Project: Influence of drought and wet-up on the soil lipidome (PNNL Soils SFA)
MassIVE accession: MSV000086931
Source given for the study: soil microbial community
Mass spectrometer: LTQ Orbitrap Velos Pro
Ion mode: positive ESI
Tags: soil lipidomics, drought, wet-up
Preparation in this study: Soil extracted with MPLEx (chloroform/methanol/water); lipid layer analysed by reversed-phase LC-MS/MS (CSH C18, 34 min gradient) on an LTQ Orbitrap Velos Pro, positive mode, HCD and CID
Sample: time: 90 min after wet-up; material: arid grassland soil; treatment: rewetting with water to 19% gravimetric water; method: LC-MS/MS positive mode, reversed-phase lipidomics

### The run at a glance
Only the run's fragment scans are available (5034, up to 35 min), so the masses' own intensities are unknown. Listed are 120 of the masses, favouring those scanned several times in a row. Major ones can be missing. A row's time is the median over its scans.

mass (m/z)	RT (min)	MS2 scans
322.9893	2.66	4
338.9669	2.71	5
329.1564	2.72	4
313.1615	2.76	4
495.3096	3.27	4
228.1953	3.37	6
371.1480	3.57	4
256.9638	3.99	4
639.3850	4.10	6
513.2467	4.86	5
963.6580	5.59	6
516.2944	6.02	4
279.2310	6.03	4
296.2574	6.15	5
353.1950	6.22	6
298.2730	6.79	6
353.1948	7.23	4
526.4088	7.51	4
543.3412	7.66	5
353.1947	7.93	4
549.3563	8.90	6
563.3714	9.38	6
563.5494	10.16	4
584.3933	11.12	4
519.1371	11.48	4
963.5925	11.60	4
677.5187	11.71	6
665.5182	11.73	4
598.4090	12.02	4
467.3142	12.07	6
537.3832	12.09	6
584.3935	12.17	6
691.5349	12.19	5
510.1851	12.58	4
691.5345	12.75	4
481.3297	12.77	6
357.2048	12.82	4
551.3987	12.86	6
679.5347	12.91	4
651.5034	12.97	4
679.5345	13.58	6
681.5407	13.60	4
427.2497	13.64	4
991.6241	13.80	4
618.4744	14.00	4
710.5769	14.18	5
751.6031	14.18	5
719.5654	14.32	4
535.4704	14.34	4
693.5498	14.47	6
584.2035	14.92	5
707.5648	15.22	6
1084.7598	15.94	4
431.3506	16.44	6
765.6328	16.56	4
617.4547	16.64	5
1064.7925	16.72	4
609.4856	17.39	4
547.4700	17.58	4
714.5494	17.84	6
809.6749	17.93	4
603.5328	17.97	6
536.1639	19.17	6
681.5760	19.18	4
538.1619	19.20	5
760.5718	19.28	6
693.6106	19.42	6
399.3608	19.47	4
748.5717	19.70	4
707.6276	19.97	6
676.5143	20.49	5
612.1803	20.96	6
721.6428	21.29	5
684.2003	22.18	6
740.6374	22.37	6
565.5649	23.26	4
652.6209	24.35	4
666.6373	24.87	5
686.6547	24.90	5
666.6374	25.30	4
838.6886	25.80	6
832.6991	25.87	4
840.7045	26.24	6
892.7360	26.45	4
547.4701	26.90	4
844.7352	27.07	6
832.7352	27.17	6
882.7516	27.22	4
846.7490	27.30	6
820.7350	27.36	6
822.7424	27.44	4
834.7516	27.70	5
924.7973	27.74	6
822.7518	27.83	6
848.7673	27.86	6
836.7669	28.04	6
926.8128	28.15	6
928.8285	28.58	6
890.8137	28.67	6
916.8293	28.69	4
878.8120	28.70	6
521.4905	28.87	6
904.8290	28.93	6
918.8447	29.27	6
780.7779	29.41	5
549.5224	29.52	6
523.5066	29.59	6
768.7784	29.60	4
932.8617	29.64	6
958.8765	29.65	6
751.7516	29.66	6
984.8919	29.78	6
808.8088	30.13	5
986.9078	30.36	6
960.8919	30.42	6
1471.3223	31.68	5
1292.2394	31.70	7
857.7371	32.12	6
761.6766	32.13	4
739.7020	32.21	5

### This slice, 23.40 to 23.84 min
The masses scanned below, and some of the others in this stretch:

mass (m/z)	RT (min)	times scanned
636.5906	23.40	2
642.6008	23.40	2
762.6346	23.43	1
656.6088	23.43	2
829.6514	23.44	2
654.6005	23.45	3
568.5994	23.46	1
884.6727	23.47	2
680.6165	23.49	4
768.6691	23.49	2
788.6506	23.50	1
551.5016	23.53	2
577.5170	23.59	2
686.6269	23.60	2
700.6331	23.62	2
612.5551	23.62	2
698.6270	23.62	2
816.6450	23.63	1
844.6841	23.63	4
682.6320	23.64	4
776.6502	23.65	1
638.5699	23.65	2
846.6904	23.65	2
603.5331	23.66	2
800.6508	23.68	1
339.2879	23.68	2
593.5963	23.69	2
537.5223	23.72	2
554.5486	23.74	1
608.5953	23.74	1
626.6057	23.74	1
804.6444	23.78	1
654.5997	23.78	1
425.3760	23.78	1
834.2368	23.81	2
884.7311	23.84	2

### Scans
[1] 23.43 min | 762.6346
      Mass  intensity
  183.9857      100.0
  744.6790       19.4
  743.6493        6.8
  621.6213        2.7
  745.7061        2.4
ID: Best ion formula, uncertain: C43H89NO7P+. Much of the strong signal is not assigned to this ion.

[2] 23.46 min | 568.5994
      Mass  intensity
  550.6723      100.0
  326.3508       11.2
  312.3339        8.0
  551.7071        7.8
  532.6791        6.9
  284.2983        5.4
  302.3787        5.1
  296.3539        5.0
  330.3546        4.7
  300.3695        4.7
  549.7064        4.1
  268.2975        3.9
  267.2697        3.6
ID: Likely inorganic or metal-containing ion. This scan alone may not settle the call. Confidence 0.73.

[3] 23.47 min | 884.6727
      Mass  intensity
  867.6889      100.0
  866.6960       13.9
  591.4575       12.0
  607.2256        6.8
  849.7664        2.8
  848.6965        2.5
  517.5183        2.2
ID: Ion formula C57H90NO6+; adduct and structure open. This scan alone may not settle the call. Much of the strong signal is not assigned to this ion.

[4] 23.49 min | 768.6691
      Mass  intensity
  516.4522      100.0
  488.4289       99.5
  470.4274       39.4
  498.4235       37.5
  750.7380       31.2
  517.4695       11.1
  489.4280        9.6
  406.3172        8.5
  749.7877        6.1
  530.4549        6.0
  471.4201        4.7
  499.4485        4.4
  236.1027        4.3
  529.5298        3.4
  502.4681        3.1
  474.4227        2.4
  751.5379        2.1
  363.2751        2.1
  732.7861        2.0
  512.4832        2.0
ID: Ion formula C46H90NO7+; adduct and structure open. This scan alone may not settle the call.

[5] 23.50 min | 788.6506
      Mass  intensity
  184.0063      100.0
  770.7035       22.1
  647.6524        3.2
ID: Best ion formula, uncertain: C45H91NO7P+. This scan alone may not settle the call.

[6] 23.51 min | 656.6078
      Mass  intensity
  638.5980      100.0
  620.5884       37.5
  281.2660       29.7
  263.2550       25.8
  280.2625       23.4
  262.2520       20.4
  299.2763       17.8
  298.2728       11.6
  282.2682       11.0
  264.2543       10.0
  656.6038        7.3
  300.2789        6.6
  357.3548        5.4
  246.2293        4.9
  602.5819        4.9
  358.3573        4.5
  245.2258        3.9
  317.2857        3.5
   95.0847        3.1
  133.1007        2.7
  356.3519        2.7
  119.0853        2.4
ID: Best ion formula, uncertain: C40H80NO5+. The selected precursor is its M+2 isotope peak.

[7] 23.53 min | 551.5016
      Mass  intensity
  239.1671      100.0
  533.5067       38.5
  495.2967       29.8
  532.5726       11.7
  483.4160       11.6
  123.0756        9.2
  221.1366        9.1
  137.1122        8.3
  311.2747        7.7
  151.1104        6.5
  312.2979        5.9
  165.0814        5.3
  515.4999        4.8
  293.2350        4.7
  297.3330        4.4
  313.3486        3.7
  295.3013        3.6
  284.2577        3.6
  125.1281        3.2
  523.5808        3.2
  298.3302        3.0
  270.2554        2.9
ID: Best ion formula, uncertain: C35H67O4+.

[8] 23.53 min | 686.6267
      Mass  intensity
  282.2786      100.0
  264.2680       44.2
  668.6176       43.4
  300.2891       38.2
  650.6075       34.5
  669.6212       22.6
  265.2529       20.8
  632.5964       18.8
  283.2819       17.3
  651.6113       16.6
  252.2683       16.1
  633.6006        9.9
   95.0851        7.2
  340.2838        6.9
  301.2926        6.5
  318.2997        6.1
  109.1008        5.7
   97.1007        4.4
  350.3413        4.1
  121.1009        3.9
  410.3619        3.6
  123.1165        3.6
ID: Tentatively the lipid Cer 41:0;O5 (C41H83NO6, [M+H]+). Confidence 0.77.
Peak assignments:
  668.6176: C41H82NO5+ loss of H2O
  650.6075: C41H80NO4+ loss of 2 H2O
  632.5964: C41H78NO3+ loss of 3 H2O
  350.3413: C23H44NO+
  340.2838: C20H38NO3+
  318.2997: C18H40NO3+
  300.2891: C18H38NO2+
  282.2786: C18H36NO+
  265.2529: C18H33O+
  264.2680: C18H34N+
  252.2683: C17H34N+
  109.1008: C8H13+
  97.1007: C7H13+
  95.0851: C7H11+

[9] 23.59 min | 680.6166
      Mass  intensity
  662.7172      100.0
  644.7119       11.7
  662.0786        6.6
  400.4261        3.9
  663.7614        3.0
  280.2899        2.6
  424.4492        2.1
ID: Ion formula C42H82NO5+; adduct and structure open. This scan alone may not settle the call. Much of the strong signal is not assigned to this ion.

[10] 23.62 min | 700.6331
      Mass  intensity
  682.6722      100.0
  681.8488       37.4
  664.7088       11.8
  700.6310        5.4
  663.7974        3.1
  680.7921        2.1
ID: Ion formula C42H84NO6+; adduct and structure open. The selected precursor is its M+2 isotope peak.

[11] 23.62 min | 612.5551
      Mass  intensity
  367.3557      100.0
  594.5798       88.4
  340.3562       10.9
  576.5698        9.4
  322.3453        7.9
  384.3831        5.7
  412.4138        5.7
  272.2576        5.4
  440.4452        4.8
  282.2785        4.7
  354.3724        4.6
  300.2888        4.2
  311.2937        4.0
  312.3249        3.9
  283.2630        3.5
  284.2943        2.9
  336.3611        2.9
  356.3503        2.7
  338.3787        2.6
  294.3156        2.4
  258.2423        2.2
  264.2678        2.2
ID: Likely inorganic or metal-containing ion. This scan alone may not settle the call. Confidence 0.78.

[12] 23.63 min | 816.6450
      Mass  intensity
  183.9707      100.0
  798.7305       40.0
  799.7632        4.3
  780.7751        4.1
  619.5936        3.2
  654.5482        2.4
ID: Best ion formula, uncertain: C46H91NO8P+. Much of the strong signal is not assigned to this ion.

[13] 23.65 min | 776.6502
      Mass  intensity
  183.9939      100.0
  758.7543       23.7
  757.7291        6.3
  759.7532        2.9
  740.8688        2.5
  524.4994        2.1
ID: Best ion formula, uncertain: C44H91NO7P+. This scan alone may not settle the call.

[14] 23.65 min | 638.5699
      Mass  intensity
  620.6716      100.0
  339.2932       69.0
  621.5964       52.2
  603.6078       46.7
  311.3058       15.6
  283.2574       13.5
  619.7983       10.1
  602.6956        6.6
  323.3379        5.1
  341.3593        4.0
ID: Best ion formula, uncertain: C39H76NO5+. Much of the strong signal is not assigned to this ion.

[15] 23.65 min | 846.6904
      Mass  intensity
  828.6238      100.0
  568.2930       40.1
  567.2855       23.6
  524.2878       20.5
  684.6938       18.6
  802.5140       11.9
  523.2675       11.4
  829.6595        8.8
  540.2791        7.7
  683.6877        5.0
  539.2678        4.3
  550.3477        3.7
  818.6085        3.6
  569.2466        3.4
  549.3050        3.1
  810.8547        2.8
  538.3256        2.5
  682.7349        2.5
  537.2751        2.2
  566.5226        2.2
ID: Best ion formula, uncertain: C48H97NO8P+. This scan alone may not settle the call. Much of the strong signal is not assigned to this ion.

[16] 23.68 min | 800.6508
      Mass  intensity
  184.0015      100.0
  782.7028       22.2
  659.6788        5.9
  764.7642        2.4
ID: Best ion formula, uncertain: C46H91NO7P+. This scan alone may not settle the call.

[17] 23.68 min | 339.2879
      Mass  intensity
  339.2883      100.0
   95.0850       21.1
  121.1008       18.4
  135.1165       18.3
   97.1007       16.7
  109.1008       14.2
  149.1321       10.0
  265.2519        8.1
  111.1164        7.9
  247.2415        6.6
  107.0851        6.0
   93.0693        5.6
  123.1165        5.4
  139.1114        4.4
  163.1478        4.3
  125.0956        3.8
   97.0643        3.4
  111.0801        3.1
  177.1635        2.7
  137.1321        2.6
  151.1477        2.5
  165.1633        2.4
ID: Ion formula C21H39O3+; adduct and structure open. May be an in-source fragment. Confidence 1.00.
Peak assignments:
  339.2883: C21H39O3+ (precursor)
  265.2519: C18H33O+ loss of C3H6O2
  247.2415: C18H31+ loss of C3H8O3
  177.1635: C13H21+
  165.1633: C12H21+
  163.1478: C12H19+
  151.1477: C11H19+
  149.1321: C11H17+
  139.1114: C9H15O+
  137.1321: C10H17+
  135.1165: C10H15+
  125.0956: C8H13O+
  123.1165: C9H15+
  121.1008: C9H13+
  111.1164: C8H15+
  111.0801: C7H11O+
  109.1008: C8H13+
  107.0851: C8H11+
  97.1007: C7H13+
  97.0643: C6H9O+
  95.0850: C7H11+
  93.0693: C7H9+

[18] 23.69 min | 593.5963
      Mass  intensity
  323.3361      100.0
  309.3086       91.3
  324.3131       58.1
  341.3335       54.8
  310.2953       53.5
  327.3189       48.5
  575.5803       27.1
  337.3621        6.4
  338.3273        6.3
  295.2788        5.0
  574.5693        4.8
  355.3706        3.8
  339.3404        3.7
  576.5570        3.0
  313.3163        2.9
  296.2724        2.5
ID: Ion formula C38H77N2O2+; adduct and structure open. This scan alone may not settle the call. Much of the strong signal is not assigned to this ion.

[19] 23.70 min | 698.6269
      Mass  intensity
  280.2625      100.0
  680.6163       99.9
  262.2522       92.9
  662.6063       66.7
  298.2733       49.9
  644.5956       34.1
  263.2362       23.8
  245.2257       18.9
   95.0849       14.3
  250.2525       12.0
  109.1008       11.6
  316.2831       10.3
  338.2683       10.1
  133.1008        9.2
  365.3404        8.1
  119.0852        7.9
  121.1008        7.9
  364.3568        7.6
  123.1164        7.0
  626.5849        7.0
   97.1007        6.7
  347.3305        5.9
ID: Ion C42H84NO6+, likely [M+H]+ of C42H83NO6; structure open. Confidence 0.99. Class: Sphingolipids.
Peak assignments:
  680.6163: C42H82NO5+ loss of H2O
  662.6063: C42H80NO4+ loss of 2 H2O
  644.5956: C42H78NO3+ loss of 3 H2O
  626.5849: C42H76NO2+
  365.3404: C24H45O2+
  364.3568: C24H46NO+
  347.3305: C24H43O+
  338.2683: C20H36NO3+
  316.2831: C18H38NO3+
  298.2733: C18H36NO2+
  280.2625: C18H34NO+
  263.2362: C18H31O+
  262.2522: C18H32N+
  250.2525: C17H32N+
  245.2257: C18H29+
  133.1008: C10H13+
  123.1164: C9H15+
  121.1008: C9H13+
  119.0852: C9H11+
  109.1008: C8H13+
  97.1007: C7H13+
  95.0849: C7H11+

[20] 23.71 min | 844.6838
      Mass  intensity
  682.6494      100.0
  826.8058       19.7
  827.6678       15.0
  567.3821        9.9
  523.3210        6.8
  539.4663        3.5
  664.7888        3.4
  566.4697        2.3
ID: Probably HexCer 42:1;O4, C48H93NO10, as [M+H]+. This scan alone may not settle the call. Confidence 0.86.
Peak assignments:
  682.6494: C46H84NO2+

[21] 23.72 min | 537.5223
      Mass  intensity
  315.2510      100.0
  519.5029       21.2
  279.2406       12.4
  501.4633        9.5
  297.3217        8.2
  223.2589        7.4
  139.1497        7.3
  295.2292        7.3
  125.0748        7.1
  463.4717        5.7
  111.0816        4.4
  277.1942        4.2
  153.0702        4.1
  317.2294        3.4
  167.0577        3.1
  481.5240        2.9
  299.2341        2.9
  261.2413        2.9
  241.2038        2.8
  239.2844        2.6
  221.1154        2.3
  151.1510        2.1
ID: Best ion formula, uncertain: C35H69O3+. This scan alone may not settle the call. Much of the strong signal is not assigned to this ion.

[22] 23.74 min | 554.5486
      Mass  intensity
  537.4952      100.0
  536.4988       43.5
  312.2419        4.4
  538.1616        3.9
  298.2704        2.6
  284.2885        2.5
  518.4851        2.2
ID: Best ion formula, uncertain: C35H72NO3+. This scan alone may not settle the call. Much of the strong signal is not assigned to this ion.

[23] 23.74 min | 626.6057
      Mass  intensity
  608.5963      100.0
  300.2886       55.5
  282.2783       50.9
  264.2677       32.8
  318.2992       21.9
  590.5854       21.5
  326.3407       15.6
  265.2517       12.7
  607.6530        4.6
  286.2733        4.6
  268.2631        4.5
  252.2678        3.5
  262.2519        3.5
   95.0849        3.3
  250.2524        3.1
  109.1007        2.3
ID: Tentatively the lipid Cer 39:0;O3 (C39H79NO4, [M+H]+). Confidence 0.61.
Peak assignments:
  608.5963: C39H78NO3+ loss of H2O
  590.5854: C39H76NO2+ loss of 2 H2O
  326.3407: C21H44NO+
  318.2992: C18H40NO3+
  300.2886: C18H38NO2+
  286.2733: C17H36NO2+
  282.2783: C18H36NO+
  268.2631: C17H34NO+
  265.2517: C18H33O+
  264.2677: C18H34N+

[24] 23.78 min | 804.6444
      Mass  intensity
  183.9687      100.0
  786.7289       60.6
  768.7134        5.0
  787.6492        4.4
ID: Best ion formula, uncertain: C45H91NO8P+. Much of the strong signal is not assigned to this ion.

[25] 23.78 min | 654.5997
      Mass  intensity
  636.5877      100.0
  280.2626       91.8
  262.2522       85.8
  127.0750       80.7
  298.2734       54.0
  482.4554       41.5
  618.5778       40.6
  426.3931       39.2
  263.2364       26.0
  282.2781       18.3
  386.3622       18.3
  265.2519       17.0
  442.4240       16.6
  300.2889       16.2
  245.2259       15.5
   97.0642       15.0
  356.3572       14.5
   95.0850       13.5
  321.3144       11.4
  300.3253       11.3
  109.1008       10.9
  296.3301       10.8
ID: Ion C40H80NO5+, likely [M+H]+ of C40H79NO5; structure open. Confidence 0.99. Class: Sphingolipids.
Peak assignments:
  636.5877: C40H78NO4+ loss of H2O
  618.5778: C40H76NO3+ loss of 2 H2O
  482.4554: C30H60NO3+
  442.4240: C27H56NO3+
  426.3931: C26H52NO3+
  386.3622: C23H48NO3+
  321.3144: C22H41O+
  300.3253: C19H42NO+
  300.2889: C18H38NO2+
  298.2734: C18H36NO2+
  296.3301: C20H42N+
  282.2781: C18H36NO+
  280.2626: C18H34NO+
  265.2519: C18H33O+
  263.2364: C18H31O+
  262.2522: C18H32N+
  245.2259: C18H29+
  127.0750: C7H11O2+
  109.1008: C8H13+
  97.0642: C6H9O+
  95.0850: C7H11+

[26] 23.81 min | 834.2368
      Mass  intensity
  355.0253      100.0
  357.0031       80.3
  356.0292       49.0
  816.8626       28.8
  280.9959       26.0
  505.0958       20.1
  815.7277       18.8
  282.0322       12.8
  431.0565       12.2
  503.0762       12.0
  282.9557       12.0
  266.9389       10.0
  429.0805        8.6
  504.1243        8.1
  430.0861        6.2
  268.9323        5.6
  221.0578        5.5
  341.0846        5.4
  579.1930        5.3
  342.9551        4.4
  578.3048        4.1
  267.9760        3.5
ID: Likely siloxane background ion. This scan alone may not settle the call. Confidence 0.93.

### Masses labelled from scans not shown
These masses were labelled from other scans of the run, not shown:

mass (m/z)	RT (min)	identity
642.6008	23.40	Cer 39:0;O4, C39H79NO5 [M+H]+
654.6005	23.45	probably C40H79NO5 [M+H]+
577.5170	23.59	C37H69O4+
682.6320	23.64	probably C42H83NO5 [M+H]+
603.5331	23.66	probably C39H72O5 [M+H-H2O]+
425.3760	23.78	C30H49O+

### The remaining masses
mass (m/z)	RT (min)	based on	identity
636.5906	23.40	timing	probably [M+H-H2O]+ of the molecule that gives 654.6005 (C40H79NO5)
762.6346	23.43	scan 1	tentatively C43H89NO7P+ (the spectrum may be mixed)
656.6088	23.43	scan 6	perhaps an isotope peak of C40H80NO5+
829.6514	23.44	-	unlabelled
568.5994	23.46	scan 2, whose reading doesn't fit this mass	unlabelled
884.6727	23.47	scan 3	probably C57H90NO6+ (the spectrum may be mixed)
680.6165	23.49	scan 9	probably C42H82NO5+ (the spectrum may be mixed)
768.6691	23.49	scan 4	probably C46H90NO7+
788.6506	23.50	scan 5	tentatively C45H91NO7P+
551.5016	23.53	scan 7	tentatively C35H67O4+
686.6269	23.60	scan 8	tentatively Cer 41:0;O5, C41H83NO6 [M+H]+
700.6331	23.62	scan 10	perhaps an isotope peak of C42H84NO6+
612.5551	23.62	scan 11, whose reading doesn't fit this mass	unlabelled
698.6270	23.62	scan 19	probably C42H83NO6 [M+H]+
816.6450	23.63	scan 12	tentatively C46H91NO8P+ (the spectrum may be mixed)
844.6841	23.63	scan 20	likely HexCer 42:1;O4, C48H93NO10 [M+H]+
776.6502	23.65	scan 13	tentatively C44H91NO7P+
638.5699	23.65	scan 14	tentatively C39H76NO5+ (the spectrum may be mixed)
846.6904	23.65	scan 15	tentatively C48H97NO8P+ (the spectrum may be mixed)
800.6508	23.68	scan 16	tentatively C46H91NO7P+
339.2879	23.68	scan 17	C21H39O3+
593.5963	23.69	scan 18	probably C38H77N2O2+ (the spectrum may be mixed)
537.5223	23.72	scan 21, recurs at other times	tentatively C35H69O3+ (the spectrum may be mixed) (perhaps background, or a peak's tail)
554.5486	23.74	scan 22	tentatively C35H72NO3+ (the spectrum may be mixed)
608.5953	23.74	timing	probably [M+H-H2O]+ of the molecule that gives 626.6057 (tentatively Cer 39:0;O3)
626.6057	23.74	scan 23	tentatively Cer 39:0;O3, C39H79NO4 [M+H]+
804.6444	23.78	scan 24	tentatively C45H91NO8P+ (the spectrum may be mixed)
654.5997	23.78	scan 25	probably C40H79NO5 [M+H]+
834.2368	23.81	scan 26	probably a siloxane background ion
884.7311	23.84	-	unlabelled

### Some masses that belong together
- At 23.45 min, 2 masses probably come from one molecule, C40H79NO5: 654.6005 [M+H]+ and 636.5906 [M+H-H2O]+.
- At 23.74 min, 2 masses probably come from one molecule, tentatively Cer 39:0;O3 (C39H79NO4): 626.6057 [M+H]+ and 608.5953 [M+H-H2O]+.